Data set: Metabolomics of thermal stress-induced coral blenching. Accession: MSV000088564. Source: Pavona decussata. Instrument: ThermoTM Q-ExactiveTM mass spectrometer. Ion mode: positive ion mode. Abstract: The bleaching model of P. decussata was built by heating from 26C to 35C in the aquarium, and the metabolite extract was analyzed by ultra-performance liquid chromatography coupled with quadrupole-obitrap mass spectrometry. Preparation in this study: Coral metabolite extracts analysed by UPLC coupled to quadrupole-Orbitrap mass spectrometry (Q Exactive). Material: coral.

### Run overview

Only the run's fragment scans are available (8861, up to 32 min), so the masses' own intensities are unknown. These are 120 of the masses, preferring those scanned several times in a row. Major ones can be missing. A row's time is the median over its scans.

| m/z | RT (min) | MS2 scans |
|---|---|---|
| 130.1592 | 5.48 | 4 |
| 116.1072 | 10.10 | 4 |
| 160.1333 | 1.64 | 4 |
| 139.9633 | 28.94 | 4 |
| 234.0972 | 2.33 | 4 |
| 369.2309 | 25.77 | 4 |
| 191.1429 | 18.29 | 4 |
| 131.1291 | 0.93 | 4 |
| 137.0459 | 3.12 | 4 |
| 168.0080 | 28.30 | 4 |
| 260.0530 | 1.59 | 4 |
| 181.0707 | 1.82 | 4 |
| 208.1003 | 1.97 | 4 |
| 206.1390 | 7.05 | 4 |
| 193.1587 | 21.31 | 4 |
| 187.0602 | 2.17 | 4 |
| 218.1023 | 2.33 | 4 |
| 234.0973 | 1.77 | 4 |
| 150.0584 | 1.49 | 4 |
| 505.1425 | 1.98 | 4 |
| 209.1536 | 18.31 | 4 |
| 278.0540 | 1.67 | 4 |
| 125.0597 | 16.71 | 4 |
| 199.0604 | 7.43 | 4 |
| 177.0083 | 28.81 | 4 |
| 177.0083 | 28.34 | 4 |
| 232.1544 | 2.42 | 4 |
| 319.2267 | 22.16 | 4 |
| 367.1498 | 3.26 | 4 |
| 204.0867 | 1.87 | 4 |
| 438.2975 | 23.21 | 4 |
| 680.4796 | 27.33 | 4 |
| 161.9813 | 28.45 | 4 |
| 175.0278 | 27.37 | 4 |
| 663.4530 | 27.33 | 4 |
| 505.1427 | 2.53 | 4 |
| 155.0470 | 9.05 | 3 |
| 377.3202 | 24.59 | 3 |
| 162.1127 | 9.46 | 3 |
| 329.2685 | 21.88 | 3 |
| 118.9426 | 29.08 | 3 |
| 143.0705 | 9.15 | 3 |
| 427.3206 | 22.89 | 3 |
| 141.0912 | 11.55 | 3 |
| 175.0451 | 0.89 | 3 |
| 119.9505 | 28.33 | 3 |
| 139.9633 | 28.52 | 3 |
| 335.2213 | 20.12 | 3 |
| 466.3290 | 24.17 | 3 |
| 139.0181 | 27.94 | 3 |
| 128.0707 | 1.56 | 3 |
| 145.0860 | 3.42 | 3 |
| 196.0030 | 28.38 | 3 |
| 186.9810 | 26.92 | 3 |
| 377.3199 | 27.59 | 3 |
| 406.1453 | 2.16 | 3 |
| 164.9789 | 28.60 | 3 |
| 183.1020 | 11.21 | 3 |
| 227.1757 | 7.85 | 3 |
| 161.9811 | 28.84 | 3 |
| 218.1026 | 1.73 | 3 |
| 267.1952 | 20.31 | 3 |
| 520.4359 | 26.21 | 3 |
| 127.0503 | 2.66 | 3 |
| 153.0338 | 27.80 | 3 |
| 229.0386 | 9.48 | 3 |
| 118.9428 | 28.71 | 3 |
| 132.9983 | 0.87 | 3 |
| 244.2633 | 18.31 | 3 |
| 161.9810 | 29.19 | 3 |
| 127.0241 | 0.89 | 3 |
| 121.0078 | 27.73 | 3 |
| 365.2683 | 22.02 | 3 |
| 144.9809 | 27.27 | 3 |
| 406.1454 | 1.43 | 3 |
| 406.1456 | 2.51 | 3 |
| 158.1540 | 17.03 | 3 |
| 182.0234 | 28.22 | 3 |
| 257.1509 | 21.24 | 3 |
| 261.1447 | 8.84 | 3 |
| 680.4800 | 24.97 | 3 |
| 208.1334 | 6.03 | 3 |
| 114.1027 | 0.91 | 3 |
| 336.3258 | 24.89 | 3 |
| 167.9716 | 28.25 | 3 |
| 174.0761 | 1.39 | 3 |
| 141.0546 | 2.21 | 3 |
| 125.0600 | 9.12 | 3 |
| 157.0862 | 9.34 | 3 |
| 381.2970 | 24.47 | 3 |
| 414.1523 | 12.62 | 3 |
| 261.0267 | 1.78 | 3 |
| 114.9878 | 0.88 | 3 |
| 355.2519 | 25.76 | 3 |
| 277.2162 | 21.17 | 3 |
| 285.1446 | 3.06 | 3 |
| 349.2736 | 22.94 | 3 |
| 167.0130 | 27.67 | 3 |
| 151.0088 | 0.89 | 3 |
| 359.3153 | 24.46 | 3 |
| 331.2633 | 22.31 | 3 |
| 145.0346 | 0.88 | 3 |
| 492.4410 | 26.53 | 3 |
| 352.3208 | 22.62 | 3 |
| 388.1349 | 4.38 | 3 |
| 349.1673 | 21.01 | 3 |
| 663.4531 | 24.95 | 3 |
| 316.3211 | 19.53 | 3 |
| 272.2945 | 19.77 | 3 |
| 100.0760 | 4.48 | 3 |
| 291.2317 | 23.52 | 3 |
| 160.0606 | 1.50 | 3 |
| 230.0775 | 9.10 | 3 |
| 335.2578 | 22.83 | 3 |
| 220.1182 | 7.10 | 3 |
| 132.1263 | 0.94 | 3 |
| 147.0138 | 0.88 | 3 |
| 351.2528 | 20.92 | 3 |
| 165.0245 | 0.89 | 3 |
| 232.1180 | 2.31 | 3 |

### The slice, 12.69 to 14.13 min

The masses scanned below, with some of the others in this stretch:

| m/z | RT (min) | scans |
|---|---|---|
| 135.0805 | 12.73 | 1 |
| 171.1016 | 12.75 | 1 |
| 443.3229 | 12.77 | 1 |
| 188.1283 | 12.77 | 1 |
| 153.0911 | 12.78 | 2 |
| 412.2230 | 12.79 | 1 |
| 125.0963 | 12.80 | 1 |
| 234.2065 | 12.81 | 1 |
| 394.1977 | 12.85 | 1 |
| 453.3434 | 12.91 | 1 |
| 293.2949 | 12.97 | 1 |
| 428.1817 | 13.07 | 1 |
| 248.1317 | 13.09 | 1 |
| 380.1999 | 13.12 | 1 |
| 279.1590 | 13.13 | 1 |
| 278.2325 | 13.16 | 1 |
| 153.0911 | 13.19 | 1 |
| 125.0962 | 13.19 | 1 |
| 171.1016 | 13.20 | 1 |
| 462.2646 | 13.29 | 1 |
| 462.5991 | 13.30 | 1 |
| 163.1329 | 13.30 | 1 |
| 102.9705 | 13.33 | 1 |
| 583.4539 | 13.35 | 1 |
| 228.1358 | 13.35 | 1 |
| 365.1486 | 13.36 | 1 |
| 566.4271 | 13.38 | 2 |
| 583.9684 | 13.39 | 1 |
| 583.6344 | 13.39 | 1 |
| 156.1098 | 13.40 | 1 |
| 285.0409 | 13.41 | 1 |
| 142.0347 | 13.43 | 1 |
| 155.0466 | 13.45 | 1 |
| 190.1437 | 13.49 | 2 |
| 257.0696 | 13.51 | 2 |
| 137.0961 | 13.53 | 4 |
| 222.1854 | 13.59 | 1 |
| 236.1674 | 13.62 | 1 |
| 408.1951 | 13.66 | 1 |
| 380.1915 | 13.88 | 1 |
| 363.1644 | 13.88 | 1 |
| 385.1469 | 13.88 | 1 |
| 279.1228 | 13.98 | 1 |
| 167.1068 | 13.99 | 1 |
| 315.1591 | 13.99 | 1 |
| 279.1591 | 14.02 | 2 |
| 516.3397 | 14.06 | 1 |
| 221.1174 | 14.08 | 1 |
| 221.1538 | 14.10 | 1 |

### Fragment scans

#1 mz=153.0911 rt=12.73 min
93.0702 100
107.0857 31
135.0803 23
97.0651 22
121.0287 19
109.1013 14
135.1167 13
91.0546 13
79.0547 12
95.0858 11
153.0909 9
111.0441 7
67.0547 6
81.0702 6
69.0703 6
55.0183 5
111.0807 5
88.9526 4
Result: The ion is C9H13O2+.
Fragment ions: 55.0183 C3H3O+ (C6H10O lost); 67.0547 C5H7+ (C4H6O2 lost); 69.0703 C5H9+ (C4H4O2 lost); 79.0547 C6H7+ (C3H6O2 lost); 81.0702 C6H9+ (C3H4O2 lost); 91.0546 C7H7+ (C2H6O2 lost); 93.0702 C7H9+ (C2H4O2 lost); 95.0858 C7H11+ (C2H2O2 lost); 97.0651 C6H9O+ (C3H4O lost); 107.0857 C8H11+ (CH2O2 lost); 109.1013 C8H13+ (CO2 lost); 111.0441 C6H7O2+ (C3H6 lost); 111.0807 C7H11O+ (C2H2O lost); 135.0803 C9H11O+ (H2O lost); 153.0909 C9H13O2+ (precursor)

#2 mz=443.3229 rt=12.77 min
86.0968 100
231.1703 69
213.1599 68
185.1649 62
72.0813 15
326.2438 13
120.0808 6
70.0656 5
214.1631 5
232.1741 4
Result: Likely formula C22H42N4O5 ([M+H]+, ion C22H43N4O5+). Class: Polypeptides.
Possible structures for C22H42N4O5 [M+H]+ (probability): CC(C)CC(NC(=O)C(NC(=O)C(CC(C)C)NC(=O)C(N)C(C)C)C(C)C)C(=O)O: 0.11; not listed: 0.89
Fragment ions: 70.0656 C4H8N+; 72.0813 C4H10N+; 86.0968 C5H12N+; 120.0808 C8H10N+; 185.1649 C10H21N2O+; 213.1599 C11H21N2O2+; 231.1703 C11H23N2O3+; 326.2438 C17H32N3O3+

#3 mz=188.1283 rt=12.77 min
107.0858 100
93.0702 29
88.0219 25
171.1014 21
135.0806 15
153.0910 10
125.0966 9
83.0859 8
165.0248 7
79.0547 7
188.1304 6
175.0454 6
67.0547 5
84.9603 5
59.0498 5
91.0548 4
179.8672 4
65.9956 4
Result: Likely formula C9H14O3 ([M+NH4]+, ion C9H18NO3+).
Fragment ions: 59.0498 C3H7O+; 67.0547 C5H7+; 79.0547 C6H7+; 83.0859 C6H11+; 91.0548 C7H7+; 93.0702 C7H9+; 107.0858 C8H11+; 125.0966 C8H13O+ (CH5NO2 lost); 135.0806 C9H11O+ (2 H2O + NH3 lost); 153.0910 C9H13O2+ (H2O + NH3 lost); 171.1014 C9H15O3+ (NH3 lost); 188.1304 C9H18NO3+ (precursor)

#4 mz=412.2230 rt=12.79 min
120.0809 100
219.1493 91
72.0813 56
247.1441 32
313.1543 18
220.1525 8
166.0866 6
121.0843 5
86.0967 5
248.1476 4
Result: Likely formula C23H29N3O4 ([M+H]+, ion C23H30N3O4+).
Fragment ions: 72.0813 C4H10N+; 86.0967 C5H12N+; 120.0809 C8H10N+; 166.0866 C9H12NO2+; 219.1493 C13H19N2O+; 247.1441 C14H19N2O2+; 313.1543 C18H21N2O3+ (C5H9NO lost)

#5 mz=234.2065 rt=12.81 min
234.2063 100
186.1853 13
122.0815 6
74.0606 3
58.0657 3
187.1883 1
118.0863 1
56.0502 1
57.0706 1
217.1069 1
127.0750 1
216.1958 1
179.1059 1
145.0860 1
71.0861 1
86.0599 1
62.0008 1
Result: The ion is C12H28NO3+.
Fragment ions: 56.0502 C3H6N+; 57.0706 C4H9+; 58.0657 C3H8N+; 71.0861 C5H11+; 74.0606 C3H8NO+; 86.0599 C4H8NO+; 118.0863 C5H12NO2+; 122.0815 C4H12NO3+; 127.0750 C7H11O2+; 186.1853 C11H24NO+ (CH4O2 lost); 216.1958 C12H26NO2+ (H2O lost); 234.2063 C12H28NO3+ (precursor)

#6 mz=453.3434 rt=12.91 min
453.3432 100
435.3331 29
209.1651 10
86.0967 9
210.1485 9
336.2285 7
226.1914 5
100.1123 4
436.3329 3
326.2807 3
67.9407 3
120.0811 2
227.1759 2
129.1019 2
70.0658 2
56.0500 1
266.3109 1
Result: The ion is C24H45N4O4+. Class: Lactams.
Fragment ions: 56.0500 C3H6N+; 70.0658 C4H8N+; 86.0967 C5H12N+; 100.1123 C6H14N+; 120.0811 C8H10N+; 129.1019 C6H13N2O+; 209.1651 C12H21N2O+; 210.1485 C12H20NO2+; 226.1914 C12H24N3O+; 227.1759 C12H23N2O2+; 326.2807 C18H36N3O2+; 336.2285 C18H30N3O3+; 435.3331 C24H43N4O3+ (H2O lost); 453.3432 C24H45N4O4+ (precursor)

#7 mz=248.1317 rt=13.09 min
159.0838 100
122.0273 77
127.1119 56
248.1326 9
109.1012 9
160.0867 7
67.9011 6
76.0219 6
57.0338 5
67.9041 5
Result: Likely formula C11H21NO3S ([M+H]+, ion C11H22NO3S+). Class: Carboxylic acids and derivatives.
Possible structures for C11H21NO3S [M+H]+ (probability): CCCCCC(=O)CCSCC(N)C(=O)O (in silico): 0.10; not listed: 0.90
Fragment ions: 57.0338 C3H5O+; 76.0219 C2H6NS+; 109.1012 C8H13+; 122.0273 C3H8NO2S+; 127.1119 C8H15O+; 159.0838 C8H15OS+ (C3H7NO2 lost); 248.1326 C11H22NO3S+ (precursor)

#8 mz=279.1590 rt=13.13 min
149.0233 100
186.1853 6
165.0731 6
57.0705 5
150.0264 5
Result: Tentative formulas, best first: C16H23O4+, score 0.63. Top candidate: [M+H]+ of C16H22O4. If C16H23O4+: fragment formulas: 149.0233 C8H5O3+, 57.0705 C4H9+. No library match.

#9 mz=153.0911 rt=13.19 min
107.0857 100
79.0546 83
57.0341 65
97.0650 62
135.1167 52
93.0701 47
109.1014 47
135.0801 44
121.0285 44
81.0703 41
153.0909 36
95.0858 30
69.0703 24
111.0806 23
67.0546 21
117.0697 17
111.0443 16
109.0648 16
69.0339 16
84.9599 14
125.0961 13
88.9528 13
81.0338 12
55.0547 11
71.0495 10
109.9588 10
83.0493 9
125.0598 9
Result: Likely formula C9H12O2 ([M+H]+, ion C9H13O2+).
Possible structures for C9H12O2 [M+H]+ (probability): 2-Propenyl 2,4-hexadienoate, C=CCOC(=O)C=CC=CC: 0.07; [(2Z,4Z)-hepta-2,4,6-trienyl] acetate, C=CC=CC=CCOC(C)=O: 0.04; not listed: 0.89
Fragment ions: 55.0547 C4H7+ (C5H6O2 lost); 57.0341 C3H5O+ (C6H8O lost); 67.0546 C5H7+ (C4H6O2 lost); 69.0339 C4H5O+ (C5H8O lost); 69.0703 C5H9+ (C4H4O2 lost); 71.0495 C4H7O+ (C5H6O lost); 79.0546 C6H7+ (C3H6O2 lost); 81.0338 C5H5O+ (C4H8O lost); 81.0703 C6H9+ (C3H4O2 lost); 83.0493 C5H7O+ (C4H6O lost); 93.0701 C7H9+ (C2H4O2 lost); 95.0858 C7H11+ (C2H2O2 lost); 97.0650 C6H9O+ (C3H4O lost); 107.0857 C8H11+ (CH2O2 lost); 109.0648 C7H9O+ (C2H4O lost); 109.1014 C8H13+ (CO2 lost); 111.0443 C6H7O2+ (C3H6 lost); 111.0806 C7H11O+ (C2H2O lost); 117.0697 C9H9+ (2 H2O lost); 125.0598 C7H9O2+ (C2H4 lost); 125.0961 C8H13O+ (CO lost); 135.0801 C9H11O+ (H2O lost); 153.0909 C9H13O2+ (precursor)

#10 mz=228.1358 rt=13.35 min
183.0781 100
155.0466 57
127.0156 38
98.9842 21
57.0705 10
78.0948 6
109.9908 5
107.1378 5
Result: Likely formula C8H19O4P ([M+NH4]+, ion C8H23NO4P+). Class: Organic phosphoric acids and derivatives.
Possible structures for C8H19O4P [M+NH4]+ (probability): butyl diethyl phosphate, CCCCOP(=O)(OCC)OCC: 0.40; diethyl 2-methylpropyl phosphate, CCOP(=O)(OCC)OCC(C)C: 0.03; not listed: 0.57
Fragment ions: 57.0705 C4H9+; 98.9842 H4O4P+; 127.0156 C2H8O4P+; 155.0466 C4H12O4P+ (C4H11N lost); 183.0781 C6H16O4P+ (C2H7N lost)

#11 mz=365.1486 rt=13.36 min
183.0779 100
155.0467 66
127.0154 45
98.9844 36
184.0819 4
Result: The ion is C12H31O8P2+. Class: Organic phosphoric acids and derivatives.
Fragment ions: 98.9844 H4O4P+; 127.0154 C2H8O4P+; 155.0467 C4H12O4P+; 183.0779 C6H16O4P+

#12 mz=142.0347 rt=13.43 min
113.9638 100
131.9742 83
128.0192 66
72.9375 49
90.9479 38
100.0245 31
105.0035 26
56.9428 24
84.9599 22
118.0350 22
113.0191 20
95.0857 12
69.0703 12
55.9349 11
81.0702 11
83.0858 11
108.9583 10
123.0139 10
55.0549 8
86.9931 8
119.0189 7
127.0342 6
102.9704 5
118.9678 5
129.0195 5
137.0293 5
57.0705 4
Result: Losses from the precursor: C2H2O to 100.0245. By mass alone: 55.0549 C4H7+. Formula: undetermined. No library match.

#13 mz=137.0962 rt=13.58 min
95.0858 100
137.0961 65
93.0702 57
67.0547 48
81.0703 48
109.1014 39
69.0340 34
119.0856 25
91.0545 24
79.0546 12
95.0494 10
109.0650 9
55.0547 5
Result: The ion is C9H13O+.
Fragment ions: 55.0547 C4H7+ (C5H6O lost); 67.0547 C5H7+ (C4H6O lost); 69.0340 C4H5O+ (C5H8 lost); 79.0546 C6H7+ (C3H6O lost); 81.0703 C6H9+ (C3H4O lost); 91.0545 C7H7+ (C2H6O lost); 93.0702 C7H9+ (C2H4O lost); 95.0494 C6H7O+ (C3H6 lost); 95.0858 C7H11+ (C2H2O lost); 109.0650 C7H9O+ (C2H4 lost); 109.1014 C8H13+ (CO lost); 119.0856 C9H11+ (H2O lost); 137.0961 C9H13O+ (precursor)

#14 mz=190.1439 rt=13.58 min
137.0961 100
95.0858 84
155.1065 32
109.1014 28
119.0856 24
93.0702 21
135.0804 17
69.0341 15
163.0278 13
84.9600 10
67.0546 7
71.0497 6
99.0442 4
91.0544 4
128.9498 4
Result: Likely formula C9H16O3 ([M+NH4]+, ion C9H20NO3+).
Fragment ions: 67.0546 C5H7+; 69.0341 C4H5O+; 71.0497 C4H7O+; 91.0544 C7H7+; 93.0702 C7H9+; 95.0858 C7H11+; 99.0442 C5H7O2+; 109.1014 C8H13+; 119.0856 C9H11+; 137.0961 C9H13O+ (2 H2O + NH3 lost); 155.1065 C9H15O2+ (H2O + NH3 lost)

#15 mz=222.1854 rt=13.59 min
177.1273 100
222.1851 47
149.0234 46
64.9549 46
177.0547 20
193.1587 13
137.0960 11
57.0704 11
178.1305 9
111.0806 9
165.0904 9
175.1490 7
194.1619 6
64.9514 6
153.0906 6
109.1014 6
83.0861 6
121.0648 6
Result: The ion is C14H24NO+. Class: Benzene and substituted derivatives.
Fragment ions: 57.0704 C4H9+; 83.0861 C6H11+; 109.1014 C8H13+; 111.0806 C7H11O+; 121.0648 C8H9O+; 137.0960 C9H13O+ (C5H11N lost); 175.1490 C13H19+ (CH5NO lost); 177.1273 C12H17O+ (C2H7N lost); 193.1587 C13H21O+ (CH3N lost); 222.1851 C14H24NO+ (precursor)

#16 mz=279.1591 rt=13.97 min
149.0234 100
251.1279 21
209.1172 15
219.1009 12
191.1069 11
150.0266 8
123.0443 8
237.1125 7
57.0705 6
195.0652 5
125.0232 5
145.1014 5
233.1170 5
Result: [M+H]+ of C16H22O4; probably Dibutyl phthalate, CCCCOC(=O)c1ccccc1C(=O)OCCCC or a near isomer.
Fragment ions: 57.0705 C4H9+; 123.0443 C7H7O2+; 125.0232 C6H5O3+; 145.1014 C11H13+; 149.0234 C8H5O3+; 191.1069 C12H15O2+ (C4H8O2 lost); 195.0652 C10H11O4+ (C6H12 lost); 209.1172 C12H17O3+ (C4H6O lost); 233.1170 C14H17O3+ (C2H6O lost); 237.1125 C13H17O4+ (C3H6 lost); 251.1279 C14H19O4+ (C2H4 lost)

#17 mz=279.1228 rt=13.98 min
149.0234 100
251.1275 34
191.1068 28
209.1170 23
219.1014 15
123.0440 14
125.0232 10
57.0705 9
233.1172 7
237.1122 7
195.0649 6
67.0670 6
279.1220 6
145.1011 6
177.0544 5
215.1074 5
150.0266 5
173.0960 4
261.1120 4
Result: Likely formula C15H18O5 ([M+H]+, ion C15H19O5+).
Fragment ions: 57.0705 C4H9+; 123.0440 C7H7O2+; 125.0232 C6H5O3+; 145.1011 C11H13+; 149.0234 C8H5O3+; 173.0960 C12H13O+; 177.0544 C10H9O3+; 191.1068 C12H15O2+ (C3H4O3 lost); 195.0649 C10H11O4+ (C5H8O lost); 209.1170 C12H17O3+ (C3H2O2 lost); 215.1074 C14H15O2+ (CH2O2 + H2O lost); 219.1014 C13H15O3+ (C2H4O2 lost); 233.1172 C14H17O3+ (CH2O2 lost); 237.1122 C13H17O4+ (C2H2O lost); 251.1275 C14H19O4+ (CO lost); 261.1120 C15H17O4+ (H2O lost); 279.1220 C15H19O5+ (precursor)

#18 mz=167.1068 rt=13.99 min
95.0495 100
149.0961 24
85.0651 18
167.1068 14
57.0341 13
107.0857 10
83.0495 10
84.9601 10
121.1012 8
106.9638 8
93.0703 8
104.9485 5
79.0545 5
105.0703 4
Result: The ion is C10H15O2+.
Fragment ions: 57.0341 C3H5O+; 79.0545 C6H7+ (C4H8O2 lost); 83.0495 C5H7O+ (C5H8O lost); 85.0651 C5H9O+ (C5H6O lost); 93.0703 C7H9+ (C3H6O2 lost); 95.0495 C6H7O+ (C4H8O lost); 105.0703 C8H9+ (C2H6O2 lost); 107.0857 C8H11+ (C2H4O2 lost); 121.1012 C9H13+ (CH2O2 lost); 149.0961 C10H13O+ (H2O lost); 167.1068 C10H15O2+ (precursor)

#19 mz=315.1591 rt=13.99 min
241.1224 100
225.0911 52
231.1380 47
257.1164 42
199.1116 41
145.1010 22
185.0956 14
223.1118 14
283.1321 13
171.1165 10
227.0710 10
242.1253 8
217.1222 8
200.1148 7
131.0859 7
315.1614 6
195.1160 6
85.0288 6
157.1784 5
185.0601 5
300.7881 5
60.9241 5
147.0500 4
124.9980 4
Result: The ion is C19H23O4+.
Fragment ions: 85.0288 C4H5O2+; 131.0859 C10H11+; 145.1010 C11H13+; 171.1165 C13H15+; 185.0601 C12H9O2+; 185.0956 C13H13O+; 199.1116 C14H15O+; 217.1222 C14H17O2+ (C5H6O2 lost); 223.1118 C16H15O+ (C3H8O3 lost); 225.0911 C15H13O2+ (C4H10O2 lost); 227.0710 C14H11O3+ (C5H12O lost); 231.1380 C15H19O2+ (C4H4O2 lost); 241.1224 C16H17O2+ (C3H6O2 lost); 315.1614 C19H23O4+ (precursor)

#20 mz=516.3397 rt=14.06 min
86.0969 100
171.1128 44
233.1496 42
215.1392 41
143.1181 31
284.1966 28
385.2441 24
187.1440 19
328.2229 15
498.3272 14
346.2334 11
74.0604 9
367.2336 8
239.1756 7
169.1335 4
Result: Likely formula C24H45N5O7 ([M+H]+, ion C24H46N5O7+). Class: Carboxylic acids and derivatives.
Fragment ions: 74.0604 C3H8NO+; 86.0969 C5H12N+; 143.1181 C7H15N2O+; 169.1335 C9H17N2O+; 171.1128 C8H15N2O2+; 187.1440 C9H19N2O2+; 215.1392 C10H19N2O3+; 233.1496 C10H21N2O4+; 239.1756 C13H23N2O2+; 284.1966 C14H26N3O3+; 328.2229 C16H30N3O4+; 346.2334 C16H32N3O5+; 367.2336 C18H31N4O4+; 385.2441 C18H33N4O5+

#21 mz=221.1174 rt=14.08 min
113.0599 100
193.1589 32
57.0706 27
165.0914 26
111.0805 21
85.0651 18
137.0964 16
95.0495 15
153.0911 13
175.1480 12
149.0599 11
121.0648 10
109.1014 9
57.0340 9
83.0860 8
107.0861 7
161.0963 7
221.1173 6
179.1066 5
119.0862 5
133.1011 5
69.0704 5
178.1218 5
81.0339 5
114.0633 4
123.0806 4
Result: Likely formula C13H16O3 ([M+H]+, ion C13H17O3+).
Fragment ions: 57.0340 C3H5O+; 57.0706 C4H9+; 69.0704 C5H9+; 81.0339 C5H5O+; 83.0860 C6H11+; 85.0651 C5H9O+; 95.0495 C6H7O+; 107.0861 C8H11+; 109.1014 C8H13+; 111.0805 C7H11O+; 113.0599 C6H9O2+; 119.0862 C9H11+; 121.0648 C8H9O+; 123.0806 C8H11O+ (C5H6O2 lost); 133.1011 C10H13+ (C3H4O3 lost); 137.0964 C9H13O+ (C4H4O2 lost); 149.0599 C9H9O2+ (C4H8O lost); 153.0911 C9H13O2+ (C4H4O lost); 161.0963 C11H13O+ (C2H4O2 lost); 165.0914 C10H13O2+ (C3H4O lost); 179.1066 C11H15O2+ (C2H2O lost); 221.1173 C13H17O3+ (precursor)

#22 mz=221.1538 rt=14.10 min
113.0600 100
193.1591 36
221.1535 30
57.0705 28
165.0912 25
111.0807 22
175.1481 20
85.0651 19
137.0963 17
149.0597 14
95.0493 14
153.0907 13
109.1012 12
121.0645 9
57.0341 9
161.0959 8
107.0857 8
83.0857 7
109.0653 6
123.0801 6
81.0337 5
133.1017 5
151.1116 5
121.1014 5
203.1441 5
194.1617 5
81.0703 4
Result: The ion is C14H21O2+.
Fragment ions: 57.0341 C3H5O+; 57.0705 C4H9+; 81.0337 C5H5O+; 81.0703 C6H9+; 83.0857 C6H11+; 85.0651 C5H9O+; 95.0493 C6H7O+; 107.0857 C8H11+; 109.0653 C7H9O+; 109.1012 C8H13+; 111.0807 C7H11O+; 113.0600 C6H9O2+; 121.0645 C8H9O+; 121.1014 C9H13+; 123.0801 C8H11O+ (C6H10O lost); 133.1017 C10H13+ (C4H8O2 lost); 137.0963 C9H13O+ (C5H8O lost); 149.0597 C9H9O2+ (C5H12 lost); 151.1116 C10H15O+ (C4H6O lost); 153.0907 C9H13O2+ (C5H8 lost); 161.0959 C11H13O+ (C3H8O lost); 165.0912 C10H13O2+ (C4H8 lost); 175.1481 C13H19+ (CH2O2 lost); 193.1591 C13H21O+ (CO lost); 203.1441 C14H19O+ (H2O lost); 221.1535 C14H21O2+ (precursor)

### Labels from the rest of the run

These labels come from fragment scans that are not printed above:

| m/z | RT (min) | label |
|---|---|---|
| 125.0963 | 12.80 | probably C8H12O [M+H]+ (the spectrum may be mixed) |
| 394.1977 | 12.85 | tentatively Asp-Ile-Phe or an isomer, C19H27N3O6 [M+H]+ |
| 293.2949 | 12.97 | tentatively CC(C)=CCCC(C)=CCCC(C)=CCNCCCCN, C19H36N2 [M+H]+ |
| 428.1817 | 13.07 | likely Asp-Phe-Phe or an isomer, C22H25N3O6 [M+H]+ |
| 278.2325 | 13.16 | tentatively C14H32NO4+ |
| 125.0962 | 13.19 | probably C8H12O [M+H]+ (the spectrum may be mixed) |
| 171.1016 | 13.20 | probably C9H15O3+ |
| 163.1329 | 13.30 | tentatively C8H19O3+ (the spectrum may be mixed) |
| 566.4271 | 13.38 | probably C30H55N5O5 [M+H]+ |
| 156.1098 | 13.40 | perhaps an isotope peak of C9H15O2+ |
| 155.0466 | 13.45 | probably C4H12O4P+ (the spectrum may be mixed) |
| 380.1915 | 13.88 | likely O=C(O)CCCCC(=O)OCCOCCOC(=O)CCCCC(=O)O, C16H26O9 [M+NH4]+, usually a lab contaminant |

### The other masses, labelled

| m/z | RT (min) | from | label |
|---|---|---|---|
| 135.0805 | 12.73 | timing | probably [M+H-2H2O]+ of the molecule that gives 188.1283 (C9H14O3) |
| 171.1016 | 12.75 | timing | probably [M+H]+ of the molecule that gives 188.1283 (C9H14O3) |
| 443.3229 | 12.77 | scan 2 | probably C22H42N4O5 [M+H]+ |
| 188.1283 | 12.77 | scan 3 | probably C9H14O3 [M+NH4]+ |
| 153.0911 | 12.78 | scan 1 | C9H13O2+ |
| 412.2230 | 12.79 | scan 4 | probably C23H29N3O4 [M+H]+ |
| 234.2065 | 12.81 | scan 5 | C12H28NO3+ |
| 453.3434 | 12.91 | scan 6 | C24H45N4O4+ |
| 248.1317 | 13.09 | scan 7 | probably C11H21NO3S [M+H]+ |
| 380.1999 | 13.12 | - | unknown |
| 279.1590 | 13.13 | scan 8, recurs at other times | unknown (perhaps background, or a peak's tail) |
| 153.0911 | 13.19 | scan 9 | probably C9H12O2 [M+H]+ |
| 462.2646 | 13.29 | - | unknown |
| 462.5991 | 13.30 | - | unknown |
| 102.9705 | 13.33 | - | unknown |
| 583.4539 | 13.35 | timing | probably [M+NH4]+ of the molecule that gives 566.4271 (C30H55N5O5) |
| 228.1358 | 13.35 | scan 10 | probably C8H19O4P [M+NH4]+ |
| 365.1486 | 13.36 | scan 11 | C12H31O8P2+ |
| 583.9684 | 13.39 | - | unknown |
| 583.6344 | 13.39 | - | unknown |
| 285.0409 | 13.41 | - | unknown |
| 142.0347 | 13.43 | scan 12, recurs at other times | unknown (perhaps background, or a peak's tail) |
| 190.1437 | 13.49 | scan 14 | probably C9H16O3 [M+NH4]+ |
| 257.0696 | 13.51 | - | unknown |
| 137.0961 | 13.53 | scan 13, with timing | probably [M+H-2H2O]+ of the molecule that gives 190.1437 (C9H16O3) |
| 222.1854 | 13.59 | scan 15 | C14H24NO+ |
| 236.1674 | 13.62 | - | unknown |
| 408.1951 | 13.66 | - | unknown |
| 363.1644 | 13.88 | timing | probably [M+H]+ of the molecule that gives 380.1915 (likely O=C(O)CCCCC(=O)OCCOCCOC(=O)CCCCC(=O)O), usually a lab contaminant |
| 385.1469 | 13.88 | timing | probably [M+Na]+ of the molecule that gives 380.1915 (likely O=C(O)CCCCC(=O)OCCOCCOC(=O)CCCCC(=O)O), usually a lab contaminant |
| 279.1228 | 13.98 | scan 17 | probably C15H18O5 [M+H]+ |
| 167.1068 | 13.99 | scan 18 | C10H15O2+ |
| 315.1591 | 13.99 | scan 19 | C19H23O4+ |
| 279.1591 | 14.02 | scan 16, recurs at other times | likely Dibutyl phthalate or an isomer, C16H22O4 [M+H]+, usually a lab contaminant (perhaps background, or a peak's tail) |
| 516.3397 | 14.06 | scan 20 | probably C24H45N5O7 [M+H]+ |
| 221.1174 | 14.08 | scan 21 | probably C13H16O3 [M+H]+ |
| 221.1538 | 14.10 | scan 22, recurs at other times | C14H21O2+ (perhaps background, or a peak's tail) |

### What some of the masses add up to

- At 12.77 min, 3 masses probably come from one molecule, C9H14O3: 188.1283 [M+NH4]+, 171.1016 [M+H]+ and 135.0805 [M+H-2H2O]+.
- At 13.38 min, 2 masses probably come from one molecule, C30H55N5O5: 566.4271 [M+H]+ and 583.4539 [M+NH4]+.
- At 13.49 min, 2 masses probably come from one molecule, C9H16O3: 190.1437 [M+NH4]+ and 137.0961 [M+H-2H2O]+.
- At 13.88 min, 3 masses probably come from one molecule, likely O=C(O)CCCCC(=O)OCCOCCOC(=O)CCCCC(=O)O (C16H26O9), usually a lab contaminant: 380.1915 [M+NH4]+, 363.1644 [M+H]+ and 385.1469 [M+Na]+.